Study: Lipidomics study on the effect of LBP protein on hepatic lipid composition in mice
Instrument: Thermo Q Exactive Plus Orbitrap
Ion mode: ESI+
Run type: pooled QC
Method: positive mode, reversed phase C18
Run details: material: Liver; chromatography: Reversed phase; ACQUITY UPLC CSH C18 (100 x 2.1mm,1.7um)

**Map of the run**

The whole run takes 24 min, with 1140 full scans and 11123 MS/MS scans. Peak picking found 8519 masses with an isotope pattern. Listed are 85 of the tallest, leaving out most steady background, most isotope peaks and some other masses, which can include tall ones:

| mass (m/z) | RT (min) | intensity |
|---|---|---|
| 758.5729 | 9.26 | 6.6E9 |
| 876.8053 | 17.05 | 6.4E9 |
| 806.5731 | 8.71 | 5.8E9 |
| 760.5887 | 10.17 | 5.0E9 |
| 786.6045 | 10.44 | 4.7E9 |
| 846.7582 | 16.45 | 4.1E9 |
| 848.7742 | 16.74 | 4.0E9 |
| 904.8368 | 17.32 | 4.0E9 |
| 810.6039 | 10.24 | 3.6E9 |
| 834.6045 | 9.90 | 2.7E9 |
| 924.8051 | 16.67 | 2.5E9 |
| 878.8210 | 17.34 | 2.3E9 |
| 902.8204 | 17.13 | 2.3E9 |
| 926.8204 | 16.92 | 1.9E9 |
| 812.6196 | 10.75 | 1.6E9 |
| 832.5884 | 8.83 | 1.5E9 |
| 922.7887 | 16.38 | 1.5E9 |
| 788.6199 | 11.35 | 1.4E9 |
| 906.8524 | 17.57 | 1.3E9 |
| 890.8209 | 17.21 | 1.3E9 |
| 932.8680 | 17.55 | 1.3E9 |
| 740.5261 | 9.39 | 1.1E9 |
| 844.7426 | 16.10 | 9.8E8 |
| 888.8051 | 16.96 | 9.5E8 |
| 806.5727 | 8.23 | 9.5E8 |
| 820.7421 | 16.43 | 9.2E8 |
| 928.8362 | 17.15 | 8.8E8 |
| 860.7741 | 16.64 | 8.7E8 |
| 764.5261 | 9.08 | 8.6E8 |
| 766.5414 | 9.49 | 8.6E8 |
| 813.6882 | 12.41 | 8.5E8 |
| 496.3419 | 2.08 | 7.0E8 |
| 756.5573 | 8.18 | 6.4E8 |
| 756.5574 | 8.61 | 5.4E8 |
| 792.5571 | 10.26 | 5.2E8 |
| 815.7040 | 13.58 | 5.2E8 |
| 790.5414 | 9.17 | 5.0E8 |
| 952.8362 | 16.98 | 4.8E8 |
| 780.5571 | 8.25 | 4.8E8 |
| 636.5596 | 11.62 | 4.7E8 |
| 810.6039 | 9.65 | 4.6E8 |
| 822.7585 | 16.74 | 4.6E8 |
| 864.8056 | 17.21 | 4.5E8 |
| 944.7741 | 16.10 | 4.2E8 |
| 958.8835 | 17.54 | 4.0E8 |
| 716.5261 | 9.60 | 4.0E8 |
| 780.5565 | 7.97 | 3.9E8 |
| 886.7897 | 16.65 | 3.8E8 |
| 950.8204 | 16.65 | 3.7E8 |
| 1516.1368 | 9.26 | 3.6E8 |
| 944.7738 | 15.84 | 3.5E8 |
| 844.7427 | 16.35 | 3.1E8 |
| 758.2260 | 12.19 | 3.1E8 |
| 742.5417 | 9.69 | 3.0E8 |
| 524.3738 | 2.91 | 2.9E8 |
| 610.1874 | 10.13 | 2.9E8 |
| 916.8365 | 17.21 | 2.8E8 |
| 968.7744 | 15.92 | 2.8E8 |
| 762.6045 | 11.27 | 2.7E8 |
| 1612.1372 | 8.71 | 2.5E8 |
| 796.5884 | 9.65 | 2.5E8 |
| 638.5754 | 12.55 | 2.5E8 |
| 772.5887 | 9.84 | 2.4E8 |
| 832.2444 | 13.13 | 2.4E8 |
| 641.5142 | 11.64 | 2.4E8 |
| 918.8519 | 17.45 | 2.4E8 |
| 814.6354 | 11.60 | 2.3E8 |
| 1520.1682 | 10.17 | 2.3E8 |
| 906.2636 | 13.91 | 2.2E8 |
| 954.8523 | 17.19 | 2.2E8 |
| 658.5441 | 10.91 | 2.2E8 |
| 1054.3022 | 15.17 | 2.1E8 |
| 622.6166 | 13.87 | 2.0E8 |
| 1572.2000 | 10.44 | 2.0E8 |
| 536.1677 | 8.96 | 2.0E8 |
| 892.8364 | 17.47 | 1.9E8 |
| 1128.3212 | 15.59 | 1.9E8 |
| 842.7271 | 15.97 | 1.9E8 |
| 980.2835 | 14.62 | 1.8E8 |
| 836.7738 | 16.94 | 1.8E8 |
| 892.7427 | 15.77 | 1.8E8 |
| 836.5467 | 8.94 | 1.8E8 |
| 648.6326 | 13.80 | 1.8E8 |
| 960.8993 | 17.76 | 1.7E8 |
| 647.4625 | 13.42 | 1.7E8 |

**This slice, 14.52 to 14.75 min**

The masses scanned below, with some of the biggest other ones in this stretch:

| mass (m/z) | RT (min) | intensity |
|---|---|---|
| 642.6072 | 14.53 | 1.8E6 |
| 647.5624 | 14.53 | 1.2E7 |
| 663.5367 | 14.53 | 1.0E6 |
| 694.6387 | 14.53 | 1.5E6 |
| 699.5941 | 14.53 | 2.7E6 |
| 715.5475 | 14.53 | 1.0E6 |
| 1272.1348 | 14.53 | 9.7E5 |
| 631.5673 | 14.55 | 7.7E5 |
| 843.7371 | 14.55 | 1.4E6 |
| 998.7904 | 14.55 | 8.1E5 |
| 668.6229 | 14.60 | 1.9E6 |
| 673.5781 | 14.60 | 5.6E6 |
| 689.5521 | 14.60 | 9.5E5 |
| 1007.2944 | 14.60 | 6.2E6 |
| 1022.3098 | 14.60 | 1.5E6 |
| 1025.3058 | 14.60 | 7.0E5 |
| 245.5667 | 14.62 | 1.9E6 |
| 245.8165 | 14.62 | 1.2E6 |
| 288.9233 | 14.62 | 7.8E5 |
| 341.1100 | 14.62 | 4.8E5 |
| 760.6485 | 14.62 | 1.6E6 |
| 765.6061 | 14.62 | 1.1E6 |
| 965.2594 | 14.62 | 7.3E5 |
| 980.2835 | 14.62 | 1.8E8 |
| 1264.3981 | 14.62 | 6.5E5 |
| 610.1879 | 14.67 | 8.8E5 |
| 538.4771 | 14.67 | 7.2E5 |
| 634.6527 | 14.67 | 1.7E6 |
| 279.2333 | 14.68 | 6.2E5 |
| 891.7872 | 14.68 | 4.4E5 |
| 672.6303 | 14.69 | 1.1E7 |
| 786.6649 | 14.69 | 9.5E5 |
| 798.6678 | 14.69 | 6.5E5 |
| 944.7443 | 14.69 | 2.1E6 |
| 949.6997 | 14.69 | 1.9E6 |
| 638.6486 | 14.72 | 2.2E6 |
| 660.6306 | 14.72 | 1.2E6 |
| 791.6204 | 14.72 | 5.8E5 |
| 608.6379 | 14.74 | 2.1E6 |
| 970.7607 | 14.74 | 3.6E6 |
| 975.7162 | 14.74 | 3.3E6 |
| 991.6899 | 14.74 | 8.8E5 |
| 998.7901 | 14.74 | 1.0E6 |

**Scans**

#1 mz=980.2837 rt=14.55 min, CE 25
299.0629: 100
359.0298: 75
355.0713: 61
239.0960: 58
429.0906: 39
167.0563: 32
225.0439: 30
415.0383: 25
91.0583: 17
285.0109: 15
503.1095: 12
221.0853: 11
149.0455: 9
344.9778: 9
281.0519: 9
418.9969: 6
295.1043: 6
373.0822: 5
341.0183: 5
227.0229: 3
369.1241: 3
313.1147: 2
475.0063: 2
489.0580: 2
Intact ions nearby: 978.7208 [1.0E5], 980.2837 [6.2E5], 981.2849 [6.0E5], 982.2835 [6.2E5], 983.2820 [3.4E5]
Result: Likely siloxane background ion.

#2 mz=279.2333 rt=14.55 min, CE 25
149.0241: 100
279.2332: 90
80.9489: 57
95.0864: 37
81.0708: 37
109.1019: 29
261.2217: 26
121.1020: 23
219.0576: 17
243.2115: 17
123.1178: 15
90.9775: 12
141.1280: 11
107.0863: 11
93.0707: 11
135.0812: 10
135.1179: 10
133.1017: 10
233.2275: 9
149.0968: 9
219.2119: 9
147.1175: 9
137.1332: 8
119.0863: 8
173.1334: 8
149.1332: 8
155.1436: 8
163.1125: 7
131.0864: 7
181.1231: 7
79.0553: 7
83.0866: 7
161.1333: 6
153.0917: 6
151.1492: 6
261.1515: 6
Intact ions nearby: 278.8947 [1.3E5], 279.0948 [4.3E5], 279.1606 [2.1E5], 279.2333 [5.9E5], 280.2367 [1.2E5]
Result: Assigned ions: 141.1280 C9H17O+, 123.1178 C9H15+, 121.1020 C9H13+, 109.1019 C8H13+, 95.0864 C7H11+, 81.0708 C6H9+. Composition C18H31O2+; not identified further. The spectrum may be mixed.

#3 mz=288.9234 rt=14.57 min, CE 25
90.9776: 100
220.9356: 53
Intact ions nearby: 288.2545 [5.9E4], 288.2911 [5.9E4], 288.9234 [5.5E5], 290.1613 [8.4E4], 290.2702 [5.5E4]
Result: Likely inorganic or metal-containing ion. A better scan would help confirm this.

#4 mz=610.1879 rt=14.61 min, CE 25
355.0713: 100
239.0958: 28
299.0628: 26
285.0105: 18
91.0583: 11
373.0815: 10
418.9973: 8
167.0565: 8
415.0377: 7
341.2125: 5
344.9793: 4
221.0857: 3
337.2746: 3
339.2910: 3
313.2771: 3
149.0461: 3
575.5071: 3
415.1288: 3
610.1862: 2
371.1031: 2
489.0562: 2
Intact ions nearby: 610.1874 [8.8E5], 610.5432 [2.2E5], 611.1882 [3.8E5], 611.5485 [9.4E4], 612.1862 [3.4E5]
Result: Likely siloxane background ion.

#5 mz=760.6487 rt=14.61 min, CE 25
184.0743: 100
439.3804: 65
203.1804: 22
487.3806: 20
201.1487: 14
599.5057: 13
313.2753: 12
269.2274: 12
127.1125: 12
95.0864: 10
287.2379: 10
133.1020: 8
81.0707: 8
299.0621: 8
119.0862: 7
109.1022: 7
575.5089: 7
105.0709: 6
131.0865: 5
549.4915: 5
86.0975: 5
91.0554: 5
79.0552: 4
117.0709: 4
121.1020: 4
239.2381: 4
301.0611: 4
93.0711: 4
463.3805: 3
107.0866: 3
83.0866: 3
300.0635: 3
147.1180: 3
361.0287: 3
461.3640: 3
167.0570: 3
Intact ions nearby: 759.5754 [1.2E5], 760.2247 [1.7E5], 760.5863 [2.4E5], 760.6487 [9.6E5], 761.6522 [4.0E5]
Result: Fragment formulas: 439.3804 C27H51O4+, 203.1804 C15H23+. [M+NH4]+ of TG 44:4, C47H82O6 (rule-based lipid annotation).

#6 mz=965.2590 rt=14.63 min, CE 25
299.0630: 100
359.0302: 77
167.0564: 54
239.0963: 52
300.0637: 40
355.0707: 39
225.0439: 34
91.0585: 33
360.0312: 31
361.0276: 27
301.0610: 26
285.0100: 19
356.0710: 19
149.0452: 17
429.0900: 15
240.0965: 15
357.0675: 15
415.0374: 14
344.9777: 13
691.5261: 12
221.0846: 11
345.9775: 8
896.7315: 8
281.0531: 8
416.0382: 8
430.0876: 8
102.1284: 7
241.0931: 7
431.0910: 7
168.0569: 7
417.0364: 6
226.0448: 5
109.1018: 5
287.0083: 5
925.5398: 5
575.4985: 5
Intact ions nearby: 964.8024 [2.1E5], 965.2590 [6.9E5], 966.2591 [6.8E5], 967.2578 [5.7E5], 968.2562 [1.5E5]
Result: Likely siloxane background ion.

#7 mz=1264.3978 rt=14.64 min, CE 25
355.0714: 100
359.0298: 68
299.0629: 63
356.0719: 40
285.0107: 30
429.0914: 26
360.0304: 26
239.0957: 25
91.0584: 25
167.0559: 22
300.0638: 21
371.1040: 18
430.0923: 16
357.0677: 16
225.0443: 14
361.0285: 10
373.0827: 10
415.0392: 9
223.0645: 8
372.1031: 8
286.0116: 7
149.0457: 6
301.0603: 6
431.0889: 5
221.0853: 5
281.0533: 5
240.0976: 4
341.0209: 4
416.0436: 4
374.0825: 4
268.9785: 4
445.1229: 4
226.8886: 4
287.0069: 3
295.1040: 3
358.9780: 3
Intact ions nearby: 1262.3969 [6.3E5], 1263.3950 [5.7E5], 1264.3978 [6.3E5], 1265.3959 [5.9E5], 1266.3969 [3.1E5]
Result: Likely siloxane background ion.

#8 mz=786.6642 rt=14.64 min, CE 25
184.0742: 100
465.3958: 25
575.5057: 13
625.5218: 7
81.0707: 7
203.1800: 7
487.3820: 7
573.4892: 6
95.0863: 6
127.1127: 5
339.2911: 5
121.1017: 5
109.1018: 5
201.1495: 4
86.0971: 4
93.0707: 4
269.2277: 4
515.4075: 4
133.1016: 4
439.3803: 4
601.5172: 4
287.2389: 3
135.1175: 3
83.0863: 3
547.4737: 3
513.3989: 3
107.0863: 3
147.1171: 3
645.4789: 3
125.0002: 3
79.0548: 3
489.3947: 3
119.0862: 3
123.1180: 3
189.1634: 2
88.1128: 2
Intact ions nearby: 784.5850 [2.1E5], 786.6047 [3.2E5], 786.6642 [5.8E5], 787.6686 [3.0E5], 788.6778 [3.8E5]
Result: [M+NH4]+ of TG 46:5, C49H84O6 (rule-based lipid annotation).

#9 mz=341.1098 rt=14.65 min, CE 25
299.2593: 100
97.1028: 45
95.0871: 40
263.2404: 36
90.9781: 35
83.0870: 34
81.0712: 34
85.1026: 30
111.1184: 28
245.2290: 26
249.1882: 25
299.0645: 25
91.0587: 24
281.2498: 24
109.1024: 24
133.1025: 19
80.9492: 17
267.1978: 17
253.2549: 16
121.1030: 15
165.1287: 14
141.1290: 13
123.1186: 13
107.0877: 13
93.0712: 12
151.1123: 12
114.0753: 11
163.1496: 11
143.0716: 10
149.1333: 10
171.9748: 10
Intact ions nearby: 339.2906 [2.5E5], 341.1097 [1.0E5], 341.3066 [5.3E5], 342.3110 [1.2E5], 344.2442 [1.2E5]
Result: Fragments with one fitting formula: 133.1025 C10H13+, 111.1184 C8H15+, 109.1024 C8H13+, 85.1026 C6H13+, 81.0712 C6H9+. The spectrum may be mixed.

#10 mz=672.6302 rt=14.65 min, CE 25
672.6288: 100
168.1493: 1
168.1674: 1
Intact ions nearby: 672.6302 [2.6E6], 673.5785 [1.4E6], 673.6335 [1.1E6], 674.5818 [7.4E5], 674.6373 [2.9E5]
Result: Composition C42H83NNaO3+; not identified further. This ion alone may not settle the call.

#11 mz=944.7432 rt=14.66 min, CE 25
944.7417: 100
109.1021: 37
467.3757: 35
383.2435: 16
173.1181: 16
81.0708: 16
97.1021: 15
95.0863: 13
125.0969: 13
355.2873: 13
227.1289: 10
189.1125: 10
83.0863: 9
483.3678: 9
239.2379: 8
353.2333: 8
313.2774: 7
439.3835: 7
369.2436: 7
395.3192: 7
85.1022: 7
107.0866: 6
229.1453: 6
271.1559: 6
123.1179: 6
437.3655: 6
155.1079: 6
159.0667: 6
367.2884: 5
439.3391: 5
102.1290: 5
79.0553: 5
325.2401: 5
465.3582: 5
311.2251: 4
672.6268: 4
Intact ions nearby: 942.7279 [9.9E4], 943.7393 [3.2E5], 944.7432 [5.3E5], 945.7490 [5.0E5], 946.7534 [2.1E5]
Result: Fragments with one fitting formula: 125.0969 C8H13O+, 109.1021 C8H13+, 97.1021 C7H13+, 95.0863 C7H11+, 81.0708 C6H9+.

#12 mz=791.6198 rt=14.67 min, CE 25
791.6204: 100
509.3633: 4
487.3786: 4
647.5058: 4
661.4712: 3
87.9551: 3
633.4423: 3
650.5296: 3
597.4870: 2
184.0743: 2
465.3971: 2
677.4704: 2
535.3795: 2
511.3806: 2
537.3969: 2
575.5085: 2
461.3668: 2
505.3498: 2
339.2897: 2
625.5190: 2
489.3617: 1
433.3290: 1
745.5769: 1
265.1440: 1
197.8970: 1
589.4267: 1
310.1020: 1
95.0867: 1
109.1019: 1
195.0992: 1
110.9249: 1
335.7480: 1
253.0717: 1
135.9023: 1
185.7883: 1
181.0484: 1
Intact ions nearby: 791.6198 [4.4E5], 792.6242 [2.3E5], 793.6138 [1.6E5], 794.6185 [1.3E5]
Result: Comes out with scan 8, and together they fit one molecule, C49H84O6, as [M+NH4]+ there and [M+Na]+ here. From this scan alone: Fragments with one fitting formula: 109.1019 C8H13+, 95.0867 C7H11+.

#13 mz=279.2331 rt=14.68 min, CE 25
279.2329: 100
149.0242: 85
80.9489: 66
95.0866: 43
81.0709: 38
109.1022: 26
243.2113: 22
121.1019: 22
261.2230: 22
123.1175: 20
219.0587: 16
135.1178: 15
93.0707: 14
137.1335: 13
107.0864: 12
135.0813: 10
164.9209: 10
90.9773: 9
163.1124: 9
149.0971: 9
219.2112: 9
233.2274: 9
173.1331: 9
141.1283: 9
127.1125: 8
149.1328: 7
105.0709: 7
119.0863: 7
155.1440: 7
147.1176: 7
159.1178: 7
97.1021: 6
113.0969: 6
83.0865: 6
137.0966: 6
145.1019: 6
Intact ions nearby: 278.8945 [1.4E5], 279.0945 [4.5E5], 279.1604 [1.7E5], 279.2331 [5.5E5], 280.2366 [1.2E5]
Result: Composition C18H31O2+; not identified further. Class: Fatty Acyls. The spectrum may be mixed.

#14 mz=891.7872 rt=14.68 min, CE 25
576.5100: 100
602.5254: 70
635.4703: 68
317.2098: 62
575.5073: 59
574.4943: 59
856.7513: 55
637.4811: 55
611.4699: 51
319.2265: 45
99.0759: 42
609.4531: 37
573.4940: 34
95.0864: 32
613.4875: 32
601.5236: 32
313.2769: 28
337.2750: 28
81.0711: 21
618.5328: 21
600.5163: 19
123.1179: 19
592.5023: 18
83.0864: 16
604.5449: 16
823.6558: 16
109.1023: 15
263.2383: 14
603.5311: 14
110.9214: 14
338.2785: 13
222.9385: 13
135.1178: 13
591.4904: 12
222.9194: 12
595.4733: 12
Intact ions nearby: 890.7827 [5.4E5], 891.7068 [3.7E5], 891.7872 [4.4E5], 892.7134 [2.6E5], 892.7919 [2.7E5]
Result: Composition C55H104NO7+; not identified further. The selected precursor is its M+1 isotope peak.

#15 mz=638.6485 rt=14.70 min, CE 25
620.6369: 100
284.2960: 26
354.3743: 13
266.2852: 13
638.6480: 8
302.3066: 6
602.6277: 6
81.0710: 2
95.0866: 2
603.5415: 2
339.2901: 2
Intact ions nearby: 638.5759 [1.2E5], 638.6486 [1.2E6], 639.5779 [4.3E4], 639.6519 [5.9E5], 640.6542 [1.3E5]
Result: Assigned ions: 620.6369 C41H82NO2+, 602.6277 C41H80NO+. Ion C41H84NO3+, likely [M+H]+ of C41H83NO3; structure open. Class: Sphingolipids.

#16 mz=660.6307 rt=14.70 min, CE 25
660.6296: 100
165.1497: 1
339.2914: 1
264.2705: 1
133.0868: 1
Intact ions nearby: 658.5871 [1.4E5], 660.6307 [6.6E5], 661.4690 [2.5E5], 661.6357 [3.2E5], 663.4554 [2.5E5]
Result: Elutes with scan 15, and together they fit one molecule, C41H83NO3, as [M+H]+ there and [M+Na]+ here. Probably Cer 41:0;O2, C41H83NO3, as [M+Na]+. This ion alone may not settle the call.

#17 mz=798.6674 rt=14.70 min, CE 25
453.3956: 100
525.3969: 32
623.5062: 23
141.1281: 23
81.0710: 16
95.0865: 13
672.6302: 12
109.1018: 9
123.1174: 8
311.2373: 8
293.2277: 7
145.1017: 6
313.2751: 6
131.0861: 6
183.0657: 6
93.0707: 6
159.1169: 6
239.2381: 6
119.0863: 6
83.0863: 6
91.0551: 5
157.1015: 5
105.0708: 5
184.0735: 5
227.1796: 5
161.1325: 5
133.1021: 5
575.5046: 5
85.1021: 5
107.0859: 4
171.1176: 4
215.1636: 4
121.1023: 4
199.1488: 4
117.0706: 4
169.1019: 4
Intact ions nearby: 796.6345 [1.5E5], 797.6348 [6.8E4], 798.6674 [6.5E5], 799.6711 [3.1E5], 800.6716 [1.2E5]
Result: triacylglycerol; TG 47:6; C50H84O6; [M+NH4]+.

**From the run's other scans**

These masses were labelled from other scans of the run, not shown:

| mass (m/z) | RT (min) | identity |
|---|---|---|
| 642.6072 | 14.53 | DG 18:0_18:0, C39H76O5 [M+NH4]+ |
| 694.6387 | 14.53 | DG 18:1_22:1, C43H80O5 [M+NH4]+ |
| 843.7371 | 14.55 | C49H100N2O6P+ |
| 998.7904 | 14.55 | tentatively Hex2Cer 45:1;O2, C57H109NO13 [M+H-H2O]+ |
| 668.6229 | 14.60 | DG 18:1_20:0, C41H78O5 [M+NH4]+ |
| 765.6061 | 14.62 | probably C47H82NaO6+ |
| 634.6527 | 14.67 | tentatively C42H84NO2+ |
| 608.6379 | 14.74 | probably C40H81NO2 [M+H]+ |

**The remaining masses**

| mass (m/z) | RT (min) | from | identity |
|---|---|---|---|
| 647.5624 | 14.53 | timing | probably [M+Na]+ of the molecule that gives 642.6072 (DG 18:0_18:0) |
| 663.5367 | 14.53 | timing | probably [M+K]+ of the molecule that gives 642.6072 (DG 18:0_18:0) |
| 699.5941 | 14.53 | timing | probably [M+Na]+ of the molecule that gives 694.6387 (DG 18:1_22:1) |
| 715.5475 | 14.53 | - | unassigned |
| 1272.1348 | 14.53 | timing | probably [2M+Na]+ of the molecule that gives 642.6072 (DG 18:0_18:0) |
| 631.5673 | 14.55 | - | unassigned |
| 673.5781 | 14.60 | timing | probably [M+Na]+ of the molecule that gives 668.6229 (DG 18:1_20:0) |
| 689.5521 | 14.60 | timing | probably [M+K]+ of the molecule that gives 668.6229 (DG 18:1_20:0) |
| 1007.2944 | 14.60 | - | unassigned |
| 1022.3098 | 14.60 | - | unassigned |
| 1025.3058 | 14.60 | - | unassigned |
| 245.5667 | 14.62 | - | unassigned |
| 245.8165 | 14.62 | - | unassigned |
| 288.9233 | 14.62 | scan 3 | probably an inorganic or metal-containing ion |
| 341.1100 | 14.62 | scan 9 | unassigned |
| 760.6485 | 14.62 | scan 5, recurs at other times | TG 44:4, C47H82O6 [M+NH4]+ (perhaps background, or a peak's tail) |
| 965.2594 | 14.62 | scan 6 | probably a siloxane background ion |
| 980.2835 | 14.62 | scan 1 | probably a siloxane background ion |
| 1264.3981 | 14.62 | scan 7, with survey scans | probably an isotope peak of 1262.3973 |
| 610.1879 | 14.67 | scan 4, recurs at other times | probably a siloxane background ion (perhaps background, or a peak's tail) |
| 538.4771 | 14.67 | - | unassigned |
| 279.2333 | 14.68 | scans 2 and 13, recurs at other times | probably C18H31O2+ (the spectrum may be mixed) (perhaps background, or a peak's tail) |
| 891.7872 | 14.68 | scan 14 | perhaps an isotope peak of C55H104NO7+ |
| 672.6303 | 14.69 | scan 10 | probably C42H83NNaO3+ |
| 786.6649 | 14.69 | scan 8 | TG 46:5, C49H84O6 [M+NH4]+ |
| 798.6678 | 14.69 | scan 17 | TG 47:6, C50H84O6 [M+NH4]+ |
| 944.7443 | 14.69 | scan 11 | unassigned |
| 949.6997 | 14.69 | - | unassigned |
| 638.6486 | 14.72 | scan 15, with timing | probably [M+H]+ of the molecule that gives 660.6306 (likely Cer 41:0;O2) |
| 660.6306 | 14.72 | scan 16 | likely Cer 41:0;O2, C41H83NO3 [M+Na]+ |
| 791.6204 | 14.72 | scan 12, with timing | probably [M+Na]+ of the molecule that gives 786.6649 (TG 46:5) |
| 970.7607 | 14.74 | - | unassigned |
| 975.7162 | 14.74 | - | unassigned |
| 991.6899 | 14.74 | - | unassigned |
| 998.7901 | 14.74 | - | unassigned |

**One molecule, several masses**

- At 14.53 min, 4 masses probably come from one molecule, DG 18:0_18:0 (C39H76O5): 642.6072 [M+NH4]+, 647.5624 [M+Na]+, 663.5367 [M+K]+ and 1272.1348 [2M+Na]+.
- At 14.53 min, 2 masses probably come from one molecule, DG 18:1_22:1 (C43H80O5): 694.6387 [M+NH4]+ and 699.5941 [M+Na]+.
- At 14.60 min, 3 masses probably come from one molecule, DG 18:1_20:0 (C41H78O5): 668.6229 [M+NH4]+, 673.5781 [M+Na]+ and 689.5521 [M+K]+.
- At 14.69 min, 2 masses probably come from one molecule, TG 46:5 (C49H84O6): 786.6649 [M+NH4]+ and 791.6204 [M+Na]+.
- At 14.72 min, 2 masses probably come from one molecule, likely Cer 41:0;O2 (C41H83NO3): 660.6306 [M+Na]+ and 638.6486 [M+H]+.